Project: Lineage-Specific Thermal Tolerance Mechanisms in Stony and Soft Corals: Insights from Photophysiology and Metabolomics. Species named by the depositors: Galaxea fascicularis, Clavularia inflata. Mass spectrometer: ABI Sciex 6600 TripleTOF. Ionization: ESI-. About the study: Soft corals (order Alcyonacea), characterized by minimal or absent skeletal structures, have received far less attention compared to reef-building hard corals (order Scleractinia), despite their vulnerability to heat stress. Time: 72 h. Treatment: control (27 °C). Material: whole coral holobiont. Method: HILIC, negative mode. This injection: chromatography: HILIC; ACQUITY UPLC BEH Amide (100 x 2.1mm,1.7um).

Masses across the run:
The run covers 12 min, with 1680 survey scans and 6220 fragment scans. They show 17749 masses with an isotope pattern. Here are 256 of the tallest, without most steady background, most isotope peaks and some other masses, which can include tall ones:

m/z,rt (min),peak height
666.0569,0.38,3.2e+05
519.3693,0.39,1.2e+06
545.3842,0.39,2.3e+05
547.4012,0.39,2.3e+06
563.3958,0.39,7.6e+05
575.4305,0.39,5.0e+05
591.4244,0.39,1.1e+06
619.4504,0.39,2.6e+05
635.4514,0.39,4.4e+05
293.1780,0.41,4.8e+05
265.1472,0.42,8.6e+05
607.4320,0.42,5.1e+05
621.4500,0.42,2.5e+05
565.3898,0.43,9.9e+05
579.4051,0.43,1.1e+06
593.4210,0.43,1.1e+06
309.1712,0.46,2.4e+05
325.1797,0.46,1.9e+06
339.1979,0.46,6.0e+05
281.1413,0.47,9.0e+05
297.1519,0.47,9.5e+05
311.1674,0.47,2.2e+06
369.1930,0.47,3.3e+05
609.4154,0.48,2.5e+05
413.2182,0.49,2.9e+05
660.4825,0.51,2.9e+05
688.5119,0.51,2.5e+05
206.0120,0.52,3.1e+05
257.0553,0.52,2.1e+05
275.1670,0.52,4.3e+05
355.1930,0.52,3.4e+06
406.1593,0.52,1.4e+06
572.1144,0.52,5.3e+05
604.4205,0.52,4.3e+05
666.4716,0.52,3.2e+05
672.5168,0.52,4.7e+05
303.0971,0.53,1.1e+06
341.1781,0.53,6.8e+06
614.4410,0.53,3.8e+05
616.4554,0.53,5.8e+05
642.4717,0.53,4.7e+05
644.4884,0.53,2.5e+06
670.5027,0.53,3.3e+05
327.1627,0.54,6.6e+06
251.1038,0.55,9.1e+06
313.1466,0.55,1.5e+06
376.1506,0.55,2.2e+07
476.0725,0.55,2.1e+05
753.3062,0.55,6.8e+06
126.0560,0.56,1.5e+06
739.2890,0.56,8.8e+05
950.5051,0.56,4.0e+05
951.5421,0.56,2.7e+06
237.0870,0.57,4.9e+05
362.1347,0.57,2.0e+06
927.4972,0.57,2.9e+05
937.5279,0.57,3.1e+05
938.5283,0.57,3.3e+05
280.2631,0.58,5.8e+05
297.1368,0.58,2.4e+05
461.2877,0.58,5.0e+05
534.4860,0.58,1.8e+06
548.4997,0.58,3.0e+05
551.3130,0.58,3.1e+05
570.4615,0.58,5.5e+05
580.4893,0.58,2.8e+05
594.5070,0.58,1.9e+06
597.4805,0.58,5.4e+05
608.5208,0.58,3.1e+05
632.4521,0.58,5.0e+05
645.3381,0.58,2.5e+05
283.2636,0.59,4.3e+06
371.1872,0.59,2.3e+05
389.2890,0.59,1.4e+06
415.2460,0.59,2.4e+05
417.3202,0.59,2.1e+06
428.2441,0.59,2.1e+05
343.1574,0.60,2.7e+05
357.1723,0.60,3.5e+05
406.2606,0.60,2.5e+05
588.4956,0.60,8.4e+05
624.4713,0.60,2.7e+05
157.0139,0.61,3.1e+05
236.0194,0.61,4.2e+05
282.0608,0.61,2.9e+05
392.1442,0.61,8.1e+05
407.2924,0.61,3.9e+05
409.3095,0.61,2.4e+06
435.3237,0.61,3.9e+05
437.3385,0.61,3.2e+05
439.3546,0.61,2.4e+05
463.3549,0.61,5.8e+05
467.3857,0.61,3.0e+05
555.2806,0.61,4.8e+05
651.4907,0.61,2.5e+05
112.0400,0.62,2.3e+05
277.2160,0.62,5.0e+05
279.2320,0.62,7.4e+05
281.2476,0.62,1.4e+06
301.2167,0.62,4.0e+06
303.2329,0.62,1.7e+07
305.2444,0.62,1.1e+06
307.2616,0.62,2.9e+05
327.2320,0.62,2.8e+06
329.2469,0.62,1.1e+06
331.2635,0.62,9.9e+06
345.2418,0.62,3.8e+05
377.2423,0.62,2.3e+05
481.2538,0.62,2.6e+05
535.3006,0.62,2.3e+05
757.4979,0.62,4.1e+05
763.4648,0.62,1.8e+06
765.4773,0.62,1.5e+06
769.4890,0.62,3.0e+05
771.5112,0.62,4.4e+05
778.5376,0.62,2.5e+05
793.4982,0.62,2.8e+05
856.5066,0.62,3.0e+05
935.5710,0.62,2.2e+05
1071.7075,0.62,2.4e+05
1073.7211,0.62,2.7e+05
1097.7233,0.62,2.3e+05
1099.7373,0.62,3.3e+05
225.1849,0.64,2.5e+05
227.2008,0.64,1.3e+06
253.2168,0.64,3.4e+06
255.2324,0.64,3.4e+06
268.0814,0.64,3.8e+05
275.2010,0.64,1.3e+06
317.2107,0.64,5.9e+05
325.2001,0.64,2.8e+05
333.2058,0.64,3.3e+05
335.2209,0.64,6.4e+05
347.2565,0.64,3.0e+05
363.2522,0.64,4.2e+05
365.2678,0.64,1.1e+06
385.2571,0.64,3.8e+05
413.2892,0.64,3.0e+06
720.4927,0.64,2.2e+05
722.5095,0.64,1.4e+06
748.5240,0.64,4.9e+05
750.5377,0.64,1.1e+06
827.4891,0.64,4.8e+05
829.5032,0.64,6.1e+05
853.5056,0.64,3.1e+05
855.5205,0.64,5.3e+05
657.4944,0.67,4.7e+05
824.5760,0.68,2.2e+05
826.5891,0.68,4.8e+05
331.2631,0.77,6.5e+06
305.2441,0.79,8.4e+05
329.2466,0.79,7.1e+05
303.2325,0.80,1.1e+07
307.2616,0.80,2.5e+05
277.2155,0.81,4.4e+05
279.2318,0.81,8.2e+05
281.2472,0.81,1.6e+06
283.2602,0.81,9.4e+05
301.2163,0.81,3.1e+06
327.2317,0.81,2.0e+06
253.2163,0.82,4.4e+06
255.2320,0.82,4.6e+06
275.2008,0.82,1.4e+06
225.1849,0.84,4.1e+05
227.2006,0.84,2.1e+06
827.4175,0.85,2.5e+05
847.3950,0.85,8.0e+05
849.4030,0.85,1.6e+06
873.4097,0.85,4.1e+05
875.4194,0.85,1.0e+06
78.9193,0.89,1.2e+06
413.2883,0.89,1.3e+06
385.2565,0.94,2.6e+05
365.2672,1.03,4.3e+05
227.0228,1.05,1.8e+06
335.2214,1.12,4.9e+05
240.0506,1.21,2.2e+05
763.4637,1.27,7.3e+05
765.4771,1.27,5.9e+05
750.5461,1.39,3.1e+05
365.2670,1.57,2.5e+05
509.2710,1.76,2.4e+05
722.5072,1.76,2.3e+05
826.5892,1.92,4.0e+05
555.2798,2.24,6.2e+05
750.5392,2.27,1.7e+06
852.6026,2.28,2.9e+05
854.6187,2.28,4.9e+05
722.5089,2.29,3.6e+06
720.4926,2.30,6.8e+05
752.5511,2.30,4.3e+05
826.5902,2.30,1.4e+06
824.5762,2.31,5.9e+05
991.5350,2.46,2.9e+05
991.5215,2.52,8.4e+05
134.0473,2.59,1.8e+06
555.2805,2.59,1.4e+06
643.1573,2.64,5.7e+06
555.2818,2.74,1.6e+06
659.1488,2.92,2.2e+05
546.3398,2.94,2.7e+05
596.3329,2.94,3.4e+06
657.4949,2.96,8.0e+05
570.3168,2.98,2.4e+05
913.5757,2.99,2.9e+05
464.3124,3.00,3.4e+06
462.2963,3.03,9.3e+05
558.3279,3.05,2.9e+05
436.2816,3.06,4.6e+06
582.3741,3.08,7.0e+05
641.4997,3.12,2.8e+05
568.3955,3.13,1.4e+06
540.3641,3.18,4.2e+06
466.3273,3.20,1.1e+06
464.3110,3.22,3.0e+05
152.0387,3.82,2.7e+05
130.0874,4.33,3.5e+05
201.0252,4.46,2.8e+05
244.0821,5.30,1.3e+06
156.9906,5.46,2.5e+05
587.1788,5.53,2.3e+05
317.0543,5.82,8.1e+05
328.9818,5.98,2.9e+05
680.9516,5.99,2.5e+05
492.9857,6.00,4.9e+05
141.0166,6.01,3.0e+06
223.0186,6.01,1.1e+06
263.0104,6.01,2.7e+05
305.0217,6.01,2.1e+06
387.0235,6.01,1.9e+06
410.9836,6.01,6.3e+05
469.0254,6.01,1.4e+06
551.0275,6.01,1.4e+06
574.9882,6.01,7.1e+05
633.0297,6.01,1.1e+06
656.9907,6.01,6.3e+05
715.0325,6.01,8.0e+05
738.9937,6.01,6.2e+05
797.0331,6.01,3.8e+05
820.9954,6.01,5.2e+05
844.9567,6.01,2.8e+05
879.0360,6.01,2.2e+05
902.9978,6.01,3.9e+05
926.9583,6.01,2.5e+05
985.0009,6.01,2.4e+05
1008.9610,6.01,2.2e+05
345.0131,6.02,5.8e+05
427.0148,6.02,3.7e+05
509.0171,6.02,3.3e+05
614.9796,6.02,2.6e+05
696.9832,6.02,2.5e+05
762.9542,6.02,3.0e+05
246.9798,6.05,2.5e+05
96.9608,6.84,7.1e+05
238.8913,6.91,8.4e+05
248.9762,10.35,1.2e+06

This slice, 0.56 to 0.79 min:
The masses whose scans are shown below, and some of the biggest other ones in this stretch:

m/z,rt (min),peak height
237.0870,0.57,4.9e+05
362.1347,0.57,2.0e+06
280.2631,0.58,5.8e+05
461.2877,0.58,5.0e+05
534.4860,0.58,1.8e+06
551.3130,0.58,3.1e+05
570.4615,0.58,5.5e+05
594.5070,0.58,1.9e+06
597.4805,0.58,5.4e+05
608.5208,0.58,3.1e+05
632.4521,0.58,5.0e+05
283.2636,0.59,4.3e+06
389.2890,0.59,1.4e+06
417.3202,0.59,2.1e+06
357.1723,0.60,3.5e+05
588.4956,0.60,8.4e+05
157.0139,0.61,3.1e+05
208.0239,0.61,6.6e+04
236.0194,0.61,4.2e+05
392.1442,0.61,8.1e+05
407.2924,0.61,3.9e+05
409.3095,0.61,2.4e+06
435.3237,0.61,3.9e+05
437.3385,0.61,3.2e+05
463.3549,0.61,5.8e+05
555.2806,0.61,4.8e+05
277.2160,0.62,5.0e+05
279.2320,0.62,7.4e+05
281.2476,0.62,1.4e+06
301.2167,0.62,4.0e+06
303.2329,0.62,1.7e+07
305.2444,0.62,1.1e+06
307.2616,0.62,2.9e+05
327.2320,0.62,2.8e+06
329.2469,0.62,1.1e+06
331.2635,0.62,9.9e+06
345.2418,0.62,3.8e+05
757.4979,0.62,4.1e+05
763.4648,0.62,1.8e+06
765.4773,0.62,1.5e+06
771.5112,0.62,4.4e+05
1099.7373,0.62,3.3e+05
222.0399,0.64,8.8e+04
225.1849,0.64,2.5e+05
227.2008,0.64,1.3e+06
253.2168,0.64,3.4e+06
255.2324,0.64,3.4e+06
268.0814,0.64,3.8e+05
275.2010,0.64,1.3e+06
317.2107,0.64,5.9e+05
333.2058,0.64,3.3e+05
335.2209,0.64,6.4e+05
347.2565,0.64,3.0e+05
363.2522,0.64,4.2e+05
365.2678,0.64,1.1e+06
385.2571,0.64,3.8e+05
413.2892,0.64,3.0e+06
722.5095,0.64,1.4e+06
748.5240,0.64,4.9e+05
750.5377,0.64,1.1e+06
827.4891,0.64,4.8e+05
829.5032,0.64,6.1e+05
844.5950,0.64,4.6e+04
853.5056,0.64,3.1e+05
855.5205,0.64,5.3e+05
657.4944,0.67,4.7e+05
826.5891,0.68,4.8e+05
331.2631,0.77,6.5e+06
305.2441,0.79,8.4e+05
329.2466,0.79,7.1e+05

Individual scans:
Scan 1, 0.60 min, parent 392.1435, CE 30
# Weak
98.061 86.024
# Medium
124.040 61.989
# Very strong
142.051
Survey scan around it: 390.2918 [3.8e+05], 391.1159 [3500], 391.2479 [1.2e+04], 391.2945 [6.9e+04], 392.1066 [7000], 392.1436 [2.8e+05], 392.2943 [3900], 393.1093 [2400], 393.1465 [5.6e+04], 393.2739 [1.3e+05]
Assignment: Ranked ion formulas (unconfirmed): C18H22N3O7- 0.60. The first would be C18H23N3O7 as [M-H]-. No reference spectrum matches.

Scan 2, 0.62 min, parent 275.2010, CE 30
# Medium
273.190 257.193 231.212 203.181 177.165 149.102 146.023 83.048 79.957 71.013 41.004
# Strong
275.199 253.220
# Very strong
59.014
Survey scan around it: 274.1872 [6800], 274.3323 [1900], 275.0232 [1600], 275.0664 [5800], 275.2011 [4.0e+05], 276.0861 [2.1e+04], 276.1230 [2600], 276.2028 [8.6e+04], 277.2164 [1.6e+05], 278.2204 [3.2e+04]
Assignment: Ion C18H27O2-, likely [M-H]- of C18H28O2; structure open. Likely class: Fatty Acyls.

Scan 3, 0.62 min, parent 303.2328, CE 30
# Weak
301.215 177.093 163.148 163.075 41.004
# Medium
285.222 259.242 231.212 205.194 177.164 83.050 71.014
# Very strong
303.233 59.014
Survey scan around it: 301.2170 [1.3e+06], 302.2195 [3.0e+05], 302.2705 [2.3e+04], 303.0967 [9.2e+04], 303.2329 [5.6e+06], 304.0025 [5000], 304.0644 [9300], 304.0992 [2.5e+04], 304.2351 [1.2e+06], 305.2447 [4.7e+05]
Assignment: FA 20:4, C20H32O2, [M-H]- (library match). Belongs to fatty acid.

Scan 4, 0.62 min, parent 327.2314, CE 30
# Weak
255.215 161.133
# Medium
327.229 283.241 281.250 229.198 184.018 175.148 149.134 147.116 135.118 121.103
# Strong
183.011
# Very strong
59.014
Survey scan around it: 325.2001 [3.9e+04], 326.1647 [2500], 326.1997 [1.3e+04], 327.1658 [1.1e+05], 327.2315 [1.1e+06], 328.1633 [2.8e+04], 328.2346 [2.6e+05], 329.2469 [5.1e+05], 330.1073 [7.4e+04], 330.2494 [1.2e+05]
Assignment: Losses from the precursor: CO2 to 283.241. A weak lead: FA 22:6, C22H32O2, [M-H]-.

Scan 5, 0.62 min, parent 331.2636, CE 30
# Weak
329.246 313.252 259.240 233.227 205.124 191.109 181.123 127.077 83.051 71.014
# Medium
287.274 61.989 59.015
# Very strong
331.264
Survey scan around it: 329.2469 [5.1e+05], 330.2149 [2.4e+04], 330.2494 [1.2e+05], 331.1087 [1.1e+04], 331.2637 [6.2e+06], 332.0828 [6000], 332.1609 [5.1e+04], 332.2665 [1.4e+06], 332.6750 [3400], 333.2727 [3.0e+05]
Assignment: The ion is C22H35O2-. Likely class: Fatty Acyls.

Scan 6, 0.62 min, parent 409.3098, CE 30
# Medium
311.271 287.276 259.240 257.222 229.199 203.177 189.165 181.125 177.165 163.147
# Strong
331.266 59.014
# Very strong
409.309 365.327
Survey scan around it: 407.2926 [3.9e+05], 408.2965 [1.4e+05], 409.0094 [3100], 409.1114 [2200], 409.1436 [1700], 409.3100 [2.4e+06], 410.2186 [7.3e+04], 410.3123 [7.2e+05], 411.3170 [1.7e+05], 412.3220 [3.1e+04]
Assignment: Losses from the precursor: C6H6 to 331.266. Best ion formula, uncertain: C28H41O2-. This scan alone may not settle the call.

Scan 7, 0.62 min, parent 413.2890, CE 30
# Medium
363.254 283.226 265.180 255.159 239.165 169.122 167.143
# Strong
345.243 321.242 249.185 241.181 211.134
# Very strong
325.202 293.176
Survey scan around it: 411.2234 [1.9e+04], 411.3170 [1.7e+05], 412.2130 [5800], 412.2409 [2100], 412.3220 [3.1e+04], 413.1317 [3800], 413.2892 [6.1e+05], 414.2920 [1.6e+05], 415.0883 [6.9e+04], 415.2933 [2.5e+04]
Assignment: Fragment formulas: 345.243 C22H33O3-, 325.202 C18H29O5-, 321.242 C20H33O3-, 249.185 C16H25O2-, 241.181 C14H25O3-, 211.134 C12H19O3-. Best ion formula, uncertain: C23H41O6-.

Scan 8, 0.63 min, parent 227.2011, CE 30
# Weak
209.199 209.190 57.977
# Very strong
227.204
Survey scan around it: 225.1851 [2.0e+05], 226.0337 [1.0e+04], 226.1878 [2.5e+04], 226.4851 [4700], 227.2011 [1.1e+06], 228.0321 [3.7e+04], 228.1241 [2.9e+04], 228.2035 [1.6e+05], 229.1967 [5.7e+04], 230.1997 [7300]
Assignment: Losses from the precursor: H2O to 209.190. Ion C14H27O2-, likely [M-H]- of C14H28O2; structure open.

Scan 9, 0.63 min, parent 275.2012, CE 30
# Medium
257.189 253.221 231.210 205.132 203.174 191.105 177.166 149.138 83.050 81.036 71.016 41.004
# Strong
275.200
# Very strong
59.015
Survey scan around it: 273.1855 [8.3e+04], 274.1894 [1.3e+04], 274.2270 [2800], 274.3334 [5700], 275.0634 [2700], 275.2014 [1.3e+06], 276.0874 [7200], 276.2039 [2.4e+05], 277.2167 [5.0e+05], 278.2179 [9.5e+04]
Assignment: Ion C18H27O2-, likely [M-H]- of C18H28O2; structure open. Likely class: Fatty Acyls. This scan alone may not settle the call.

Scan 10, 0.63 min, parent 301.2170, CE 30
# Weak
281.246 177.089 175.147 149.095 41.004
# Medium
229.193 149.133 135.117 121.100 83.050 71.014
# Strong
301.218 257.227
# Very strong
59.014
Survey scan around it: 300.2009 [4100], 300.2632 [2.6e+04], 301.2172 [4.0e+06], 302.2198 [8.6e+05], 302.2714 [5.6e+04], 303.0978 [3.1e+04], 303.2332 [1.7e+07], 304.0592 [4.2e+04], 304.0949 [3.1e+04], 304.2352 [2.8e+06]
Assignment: Peaks explained: 257.227 C19H29-, 135.117 C10H15-, 121.100 C9H13-, 83.050 C5H7O-, 71.014 C3H3O2-, 59.014 C2H3O2-. The ion is C20H29O2-. Likely class: Fatty Acyls. May be an in-source fragment.

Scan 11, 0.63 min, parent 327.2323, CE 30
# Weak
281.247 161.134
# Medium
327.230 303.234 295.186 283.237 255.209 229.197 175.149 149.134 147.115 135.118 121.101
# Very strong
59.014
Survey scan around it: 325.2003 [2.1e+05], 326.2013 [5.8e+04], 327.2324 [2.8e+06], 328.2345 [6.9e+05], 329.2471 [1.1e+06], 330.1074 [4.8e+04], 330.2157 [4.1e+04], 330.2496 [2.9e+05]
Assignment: A weak lead: FA 22:6, C22H32O2, [M-H]-.

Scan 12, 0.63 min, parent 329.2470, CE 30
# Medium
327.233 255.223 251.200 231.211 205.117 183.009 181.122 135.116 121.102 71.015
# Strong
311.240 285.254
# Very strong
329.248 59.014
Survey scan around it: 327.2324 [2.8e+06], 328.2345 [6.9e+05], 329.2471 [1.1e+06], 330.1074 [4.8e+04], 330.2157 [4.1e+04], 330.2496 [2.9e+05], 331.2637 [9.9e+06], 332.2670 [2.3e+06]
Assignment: Losses from the precursor: H2O to 311.240, C6H6 to 251.200. Ion C22H33O2-, likely [M-H]- of C22H34O2; structure open. Likely class: Fatty Acyls.

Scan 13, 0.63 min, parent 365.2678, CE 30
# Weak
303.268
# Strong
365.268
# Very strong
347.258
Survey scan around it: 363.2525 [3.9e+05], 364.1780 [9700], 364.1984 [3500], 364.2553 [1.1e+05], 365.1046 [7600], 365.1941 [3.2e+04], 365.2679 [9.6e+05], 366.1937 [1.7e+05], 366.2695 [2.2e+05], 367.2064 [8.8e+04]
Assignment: Ion C22H37O4-, likely [M-H]- of C22H38O4; structure open. Likely class: Fatty Acyls.

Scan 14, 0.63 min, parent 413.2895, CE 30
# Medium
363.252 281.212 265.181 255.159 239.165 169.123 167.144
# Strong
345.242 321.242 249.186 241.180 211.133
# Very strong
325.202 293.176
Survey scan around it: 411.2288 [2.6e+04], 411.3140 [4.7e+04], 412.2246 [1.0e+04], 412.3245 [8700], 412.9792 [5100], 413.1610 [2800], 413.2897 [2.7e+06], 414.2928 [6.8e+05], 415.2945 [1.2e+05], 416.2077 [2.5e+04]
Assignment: Peaks explained: 345.242 C22H33O3-, 325.202 C18H29O5-, 321.242 C20H33O3-, 249.186 C16H25O2-, 241.180 C14H25O3-, 211.133 C12H19O3-. Best ion formula, uncertain: C23H41O6-.

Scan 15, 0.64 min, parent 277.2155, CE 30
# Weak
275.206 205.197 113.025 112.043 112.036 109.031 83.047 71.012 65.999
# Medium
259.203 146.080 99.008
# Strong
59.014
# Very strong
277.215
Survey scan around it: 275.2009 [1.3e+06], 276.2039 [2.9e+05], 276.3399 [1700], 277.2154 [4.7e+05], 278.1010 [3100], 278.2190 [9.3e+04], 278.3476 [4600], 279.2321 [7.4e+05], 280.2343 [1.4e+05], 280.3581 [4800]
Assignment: Ion C18H29O2-, likely [M-H]- of C18H30O2; structure open.

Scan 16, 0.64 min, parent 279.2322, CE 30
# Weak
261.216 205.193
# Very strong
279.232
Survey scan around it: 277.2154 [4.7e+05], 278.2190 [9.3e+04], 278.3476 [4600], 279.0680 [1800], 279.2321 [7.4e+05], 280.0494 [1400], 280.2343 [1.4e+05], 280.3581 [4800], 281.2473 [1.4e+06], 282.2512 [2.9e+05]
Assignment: The ion is C18H31O2-. May be an in-source fragment.

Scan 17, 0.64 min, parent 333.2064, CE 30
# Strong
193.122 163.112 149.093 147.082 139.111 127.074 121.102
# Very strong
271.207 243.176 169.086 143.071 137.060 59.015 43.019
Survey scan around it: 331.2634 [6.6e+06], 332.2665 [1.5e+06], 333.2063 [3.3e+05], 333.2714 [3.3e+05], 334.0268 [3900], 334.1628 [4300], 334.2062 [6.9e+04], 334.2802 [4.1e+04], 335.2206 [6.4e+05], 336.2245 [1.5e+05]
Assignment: The ion is C20H29O4-.

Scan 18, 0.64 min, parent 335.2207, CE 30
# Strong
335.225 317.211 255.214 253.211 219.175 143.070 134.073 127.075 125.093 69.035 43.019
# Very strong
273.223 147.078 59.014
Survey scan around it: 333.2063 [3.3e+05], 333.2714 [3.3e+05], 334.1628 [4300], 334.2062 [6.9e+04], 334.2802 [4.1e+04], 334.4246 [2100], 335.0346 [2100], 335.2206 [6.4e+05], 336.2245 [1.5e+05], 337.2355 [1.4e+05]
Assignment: The ion is C20H31O4-. Likely class: Fatty Acyls.

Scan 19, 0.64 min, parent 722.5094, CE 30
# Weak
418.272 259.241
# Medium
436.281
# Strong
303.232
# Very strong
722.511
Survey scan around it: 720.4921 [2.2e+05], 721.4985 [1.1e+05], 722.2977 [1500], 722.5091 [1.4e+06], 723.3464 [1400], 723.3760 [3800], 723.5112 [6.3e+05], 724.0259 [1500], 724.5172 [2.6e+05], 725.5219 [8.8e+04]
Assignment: Fragments: 436.281 C21H43NO6P-, 303.232 C20H31O2-. Ion C41H73NO7P-, likely [M-H]- of C41H74NO7P; structure open. Likely class: Glycerophospholipids.

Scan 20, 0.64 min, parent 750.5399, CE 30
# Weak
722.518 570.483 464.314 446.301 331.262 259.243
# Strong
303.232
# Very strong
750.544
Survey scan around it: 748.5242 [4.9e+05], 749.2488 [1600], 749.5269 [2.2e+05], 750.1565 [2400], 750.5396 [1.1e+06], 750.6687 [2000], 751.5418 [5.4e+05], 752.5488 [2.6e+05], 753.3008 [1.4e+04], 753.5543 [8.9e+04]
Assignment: Ion C43H77NO7P-, likely [M-H]- of C43H78NO7P; structure open. Likely class: Glycerophospholipids.

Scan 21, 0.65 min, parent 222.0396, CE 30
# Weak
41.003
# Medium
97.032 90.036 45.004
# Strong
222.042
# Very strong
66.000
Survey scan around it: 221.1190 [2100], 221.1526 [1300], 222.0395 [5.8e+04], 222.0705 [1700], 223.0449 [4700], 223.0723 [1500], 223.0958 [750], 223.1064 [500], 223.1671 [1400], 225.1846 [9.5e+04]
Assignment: Best ion formula, uncertain: C10H8NO5-. This scan alone may not settle the call.

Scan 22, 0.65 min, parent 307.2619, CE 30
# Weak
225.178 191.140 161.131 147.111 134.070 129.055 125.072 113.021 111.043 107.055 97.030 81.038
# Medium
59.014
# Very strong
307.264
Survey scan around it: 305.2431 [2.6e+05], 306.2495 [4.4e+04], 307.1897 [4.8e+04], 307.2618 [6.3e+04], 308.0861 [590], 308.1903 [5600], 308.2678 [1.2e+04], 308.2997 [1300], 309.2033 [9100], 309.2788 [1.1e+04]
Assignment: By mass alone: 59.014 C2H3O2-. No formula scored well. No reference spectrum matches.

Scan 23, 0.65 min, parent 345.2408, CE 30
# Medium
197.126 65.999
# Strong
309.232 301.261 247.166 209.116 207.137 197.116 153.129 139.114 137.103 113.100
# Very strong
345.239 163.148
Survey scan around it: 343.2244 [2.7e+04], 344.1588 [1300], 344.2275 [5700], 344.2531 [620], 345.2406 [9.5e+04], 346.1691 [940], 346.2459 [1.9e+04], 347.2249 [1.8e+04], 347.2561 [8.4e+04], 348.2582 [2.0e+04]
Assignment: Appears at about the same time as scan 7, which has this ion among its fragments, so it may be a piece broken off in the ion source. Going by this scan only: Best ion formula, uncertain: C22H33O3-. This ion alone may not settle the call.

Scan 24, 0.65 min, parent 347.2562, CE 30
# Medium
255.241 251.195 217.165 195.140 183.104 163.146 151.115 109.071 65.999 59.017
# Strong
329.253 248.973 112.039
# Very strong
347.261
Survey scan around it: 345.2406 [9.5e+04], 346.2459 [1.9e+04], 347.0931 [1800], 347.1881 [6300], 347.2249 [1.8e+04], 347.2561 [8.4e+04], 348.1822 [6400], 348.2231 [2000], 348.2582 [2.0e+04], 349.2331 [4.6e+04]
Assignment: Comes out with scan 13, which has this ion among its fragments, so it may be a piece broken off in the ion source. Without that clue: Best ion formula, uncertain: C22H35O3-.

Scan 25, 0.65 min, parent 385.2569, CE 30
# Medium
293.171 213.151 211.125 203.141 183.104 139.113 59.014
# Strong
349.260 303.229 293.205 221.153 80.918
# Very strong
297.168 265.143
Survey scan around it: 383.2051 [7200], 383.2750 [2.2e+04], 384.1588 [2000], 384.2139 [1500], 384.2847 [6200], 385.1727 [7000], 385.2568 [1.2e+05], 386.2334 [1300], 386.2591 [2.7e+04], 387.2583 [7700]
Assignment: By mass alone: 59.014 C2H3O2-. No formula scored well. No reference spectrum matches.

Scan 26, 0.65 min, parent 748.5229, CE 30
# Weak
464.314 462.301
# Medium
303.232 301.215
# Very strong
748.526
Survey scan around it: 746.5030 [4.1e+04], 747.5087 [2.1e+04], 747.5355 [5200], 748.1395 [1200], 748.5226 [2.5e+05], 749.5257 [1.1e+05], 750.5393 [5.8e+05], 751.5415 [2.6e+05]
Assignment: Ion C43H75NO7P-, likely [M-H]- of C43H76NO7P; structure open. Likely class: Glycerophospholipids.

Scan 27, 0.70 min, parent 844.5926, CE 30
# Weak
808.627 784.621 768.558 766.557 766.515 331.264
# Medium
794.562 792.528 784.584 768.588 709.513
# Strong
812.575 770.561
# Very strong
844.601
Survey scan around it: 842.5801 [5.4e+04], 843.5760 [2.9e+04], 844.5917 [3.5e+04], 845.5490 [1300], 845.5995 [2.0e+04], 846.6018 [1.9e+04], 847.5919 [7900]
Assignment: Losses from the precursor: CH4O to 812.575. Best ion formula, uncertain: C46H87NO10P-. This scan alone may not settle the call.

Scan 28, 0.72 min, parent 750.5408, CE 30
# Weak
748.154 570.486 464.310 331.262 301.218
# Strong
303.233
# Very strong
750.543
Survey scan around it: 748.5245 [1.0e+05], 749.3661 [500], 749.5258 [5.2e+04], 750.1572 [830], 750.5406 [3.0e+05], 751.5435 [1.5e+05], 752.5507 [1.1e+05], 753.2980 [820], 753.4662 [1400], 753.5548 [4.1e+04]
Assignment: Lipid PE O-38:5 (C43H78NO7P, [M-H]-); chains and positions are not fixed.

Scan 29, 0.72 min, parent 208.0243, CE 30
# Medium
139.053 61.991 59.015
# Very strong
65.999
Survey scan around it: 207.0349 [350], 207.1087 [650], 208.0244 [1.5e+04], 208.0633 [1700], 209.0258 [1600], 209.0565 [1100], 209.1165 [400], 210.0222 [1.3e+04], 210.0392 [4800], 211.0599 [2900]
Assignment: Ion C9H6NO5-, likely [M-H]- of C9H7NO5; structure open.
Chance of each structure for C9H7NO5 [M-H]-: 15% 3-(2-nitrophenyl)-2-oxopropanoic acid, O=C(O)C(=O)Cc1ccccc1[N+](=O)[O-]; 85% other

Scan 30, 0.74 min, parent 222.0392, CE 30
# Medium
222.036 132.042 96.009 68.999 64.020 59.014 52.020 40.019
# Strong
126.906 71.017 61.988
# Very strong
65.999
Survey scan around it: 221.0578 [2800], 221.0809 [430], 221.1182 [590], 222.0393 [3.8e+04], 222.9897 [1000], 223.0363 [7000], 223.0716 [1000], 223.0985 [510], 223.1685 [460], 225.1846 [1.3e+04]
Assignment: Best ion formula, uncertain: C10H8NO5-. This scan alone may not settle the call.

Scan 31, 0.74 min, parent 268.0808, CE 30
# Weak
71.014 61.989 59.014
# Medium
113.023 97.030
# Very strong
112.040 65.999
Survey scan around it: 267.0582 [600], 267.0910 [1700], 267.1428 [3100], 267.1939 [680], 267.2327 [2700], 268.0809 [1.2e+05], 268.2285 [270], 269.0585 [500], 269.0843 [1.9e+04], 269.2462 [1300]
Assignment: Best ion formula, uncertain: C12H14NO6-. This ion alone may not settle the call.

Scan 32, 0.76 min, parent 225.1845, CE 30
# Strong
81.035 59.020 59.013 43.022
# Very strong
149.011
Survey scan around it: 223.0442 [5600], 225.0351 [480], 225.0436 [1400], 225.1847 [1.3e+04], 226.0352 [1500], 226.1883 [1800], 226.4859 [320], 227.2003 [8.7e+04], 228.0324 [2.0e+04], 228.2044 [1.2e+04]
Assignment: Best ion formula, uncertain: C14H25O2-. Some main peaks are unassigned, so the spectrum may be mixed.

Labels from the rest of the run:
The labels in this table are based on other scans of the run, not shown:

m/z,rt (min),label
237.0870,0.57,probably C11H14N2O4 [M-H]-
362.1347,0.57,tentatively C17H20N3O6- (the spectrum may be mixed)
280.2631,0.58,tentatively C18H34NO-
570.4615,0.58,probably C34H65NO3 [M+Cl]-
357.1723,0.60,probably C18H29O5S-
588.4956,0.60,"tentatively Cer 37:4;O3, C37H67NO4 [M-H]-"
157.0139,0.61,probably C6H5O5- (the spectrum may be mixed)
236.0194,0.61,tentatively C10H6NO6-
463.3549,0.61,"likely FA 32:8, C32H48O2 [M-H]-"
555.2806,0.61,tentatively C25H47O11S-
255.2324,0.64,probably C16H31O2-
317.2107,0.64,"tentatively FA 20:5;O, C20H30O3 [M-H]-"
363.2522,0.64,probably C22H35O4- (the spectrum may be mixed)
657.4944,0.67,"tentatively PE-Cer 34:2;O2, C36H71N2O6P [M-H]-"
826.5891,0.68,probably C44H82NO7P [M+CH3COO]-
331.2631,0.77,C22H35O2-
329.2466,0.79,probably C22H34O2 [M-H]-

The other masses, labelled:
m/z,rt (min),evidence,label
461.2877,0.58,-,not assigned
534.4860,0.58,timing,probably [M-H]- of the molecule that gives 570.4615 (C34H65NO3)
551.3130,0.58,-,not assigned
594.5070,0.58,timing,probably [M+CH3COO]- of the molecule that gives 570.4615 (C34H65NO3)
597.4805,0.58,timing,probably [M+NO3]- of the molecule that gives 570.4615 (C34H65NO3)
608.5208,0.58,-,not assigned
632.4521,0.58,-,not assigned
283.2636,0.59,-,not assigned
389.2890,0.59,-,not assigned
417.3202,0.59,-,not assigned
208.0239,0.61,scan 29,probably C9H7NO5 [M-H]-
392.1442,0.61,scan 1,not assigned
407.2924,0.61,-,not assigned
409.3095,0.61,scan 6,tentatively C28H41O2-
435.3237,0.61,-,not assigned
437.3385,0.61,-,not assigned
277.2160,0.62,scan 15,probably C18H30O2 [M-H]-
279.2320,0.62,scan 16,probably C18H31O2-
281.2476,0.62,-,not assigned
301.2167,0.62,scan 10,C20H29O2-
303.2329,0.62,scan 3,"putatively FA 20:4, C20H32O2 [M-H]-"
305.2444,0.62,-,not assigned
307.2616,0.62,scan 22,not assigned
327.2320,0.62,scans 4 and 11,"tentatively FA 22:6, C22H32O2 [M-H]-"
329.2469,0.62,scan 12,probably C22H34O2 [M-H]-
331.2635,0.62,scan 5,C22H35O2-
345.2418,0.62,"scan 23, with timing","C22H33O3-, probably an in-source fragment of the molecule that gives 413.2892 (tentatively C23H41O6-)"
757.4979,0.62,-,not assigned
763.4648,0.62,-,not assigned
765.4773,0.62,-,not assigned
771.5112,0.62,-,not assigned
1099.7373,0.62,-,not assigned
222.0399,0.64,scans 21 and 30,tentatively C10H8NO5-
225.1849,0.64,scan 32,tentatively C14H25O2- (the spectrum may be mixed)
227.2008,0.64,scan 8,probably C14H28O2 [M-H]-
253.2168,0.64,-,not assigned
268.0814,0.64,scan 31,tentatively C12H14NO6-
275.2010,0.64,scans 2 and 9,probably C18H28O2 [M-H]-
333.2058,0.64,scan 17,C20H29O4-
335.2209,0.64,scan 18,C20H31O4-
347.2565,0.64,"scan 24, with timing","C22H35O3-, probably an in-source fragment of the molecule that gives 365.2678 (C22H38O4)"
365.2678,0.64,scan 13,probably C22H38O4 [M-H]-
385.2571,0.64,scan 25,not assigned
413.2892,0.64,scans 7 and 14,tentatively C23H41O6-
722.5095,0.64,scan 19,probably C41H74NO7P [M-H]-
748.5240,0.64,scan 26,probably C43H76NO7P [M-H]-
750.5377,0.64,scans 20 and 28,"PE O-38:5, C43H78NO7P [M-H]-"
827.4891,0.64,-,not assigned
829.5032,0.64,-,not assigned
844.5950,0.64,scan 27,tentatively C46H87NO10P-
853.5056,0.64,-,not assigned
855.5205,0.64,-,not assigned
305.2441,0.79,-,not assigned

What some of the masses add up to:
- At 0.58 min, 4 masses probably come from one molecule, C34H65NO3: 570.4615 [M+Cl]-, 534.4860 [M-H]-, 594.5070 [M+CH3COO]- and 597.4805 [M+NO3]-.
- At 0.64 min, 2 masses probably come from one molecule, C22H38O4: 365.2678 [M-H]- and 347.2565 fragment.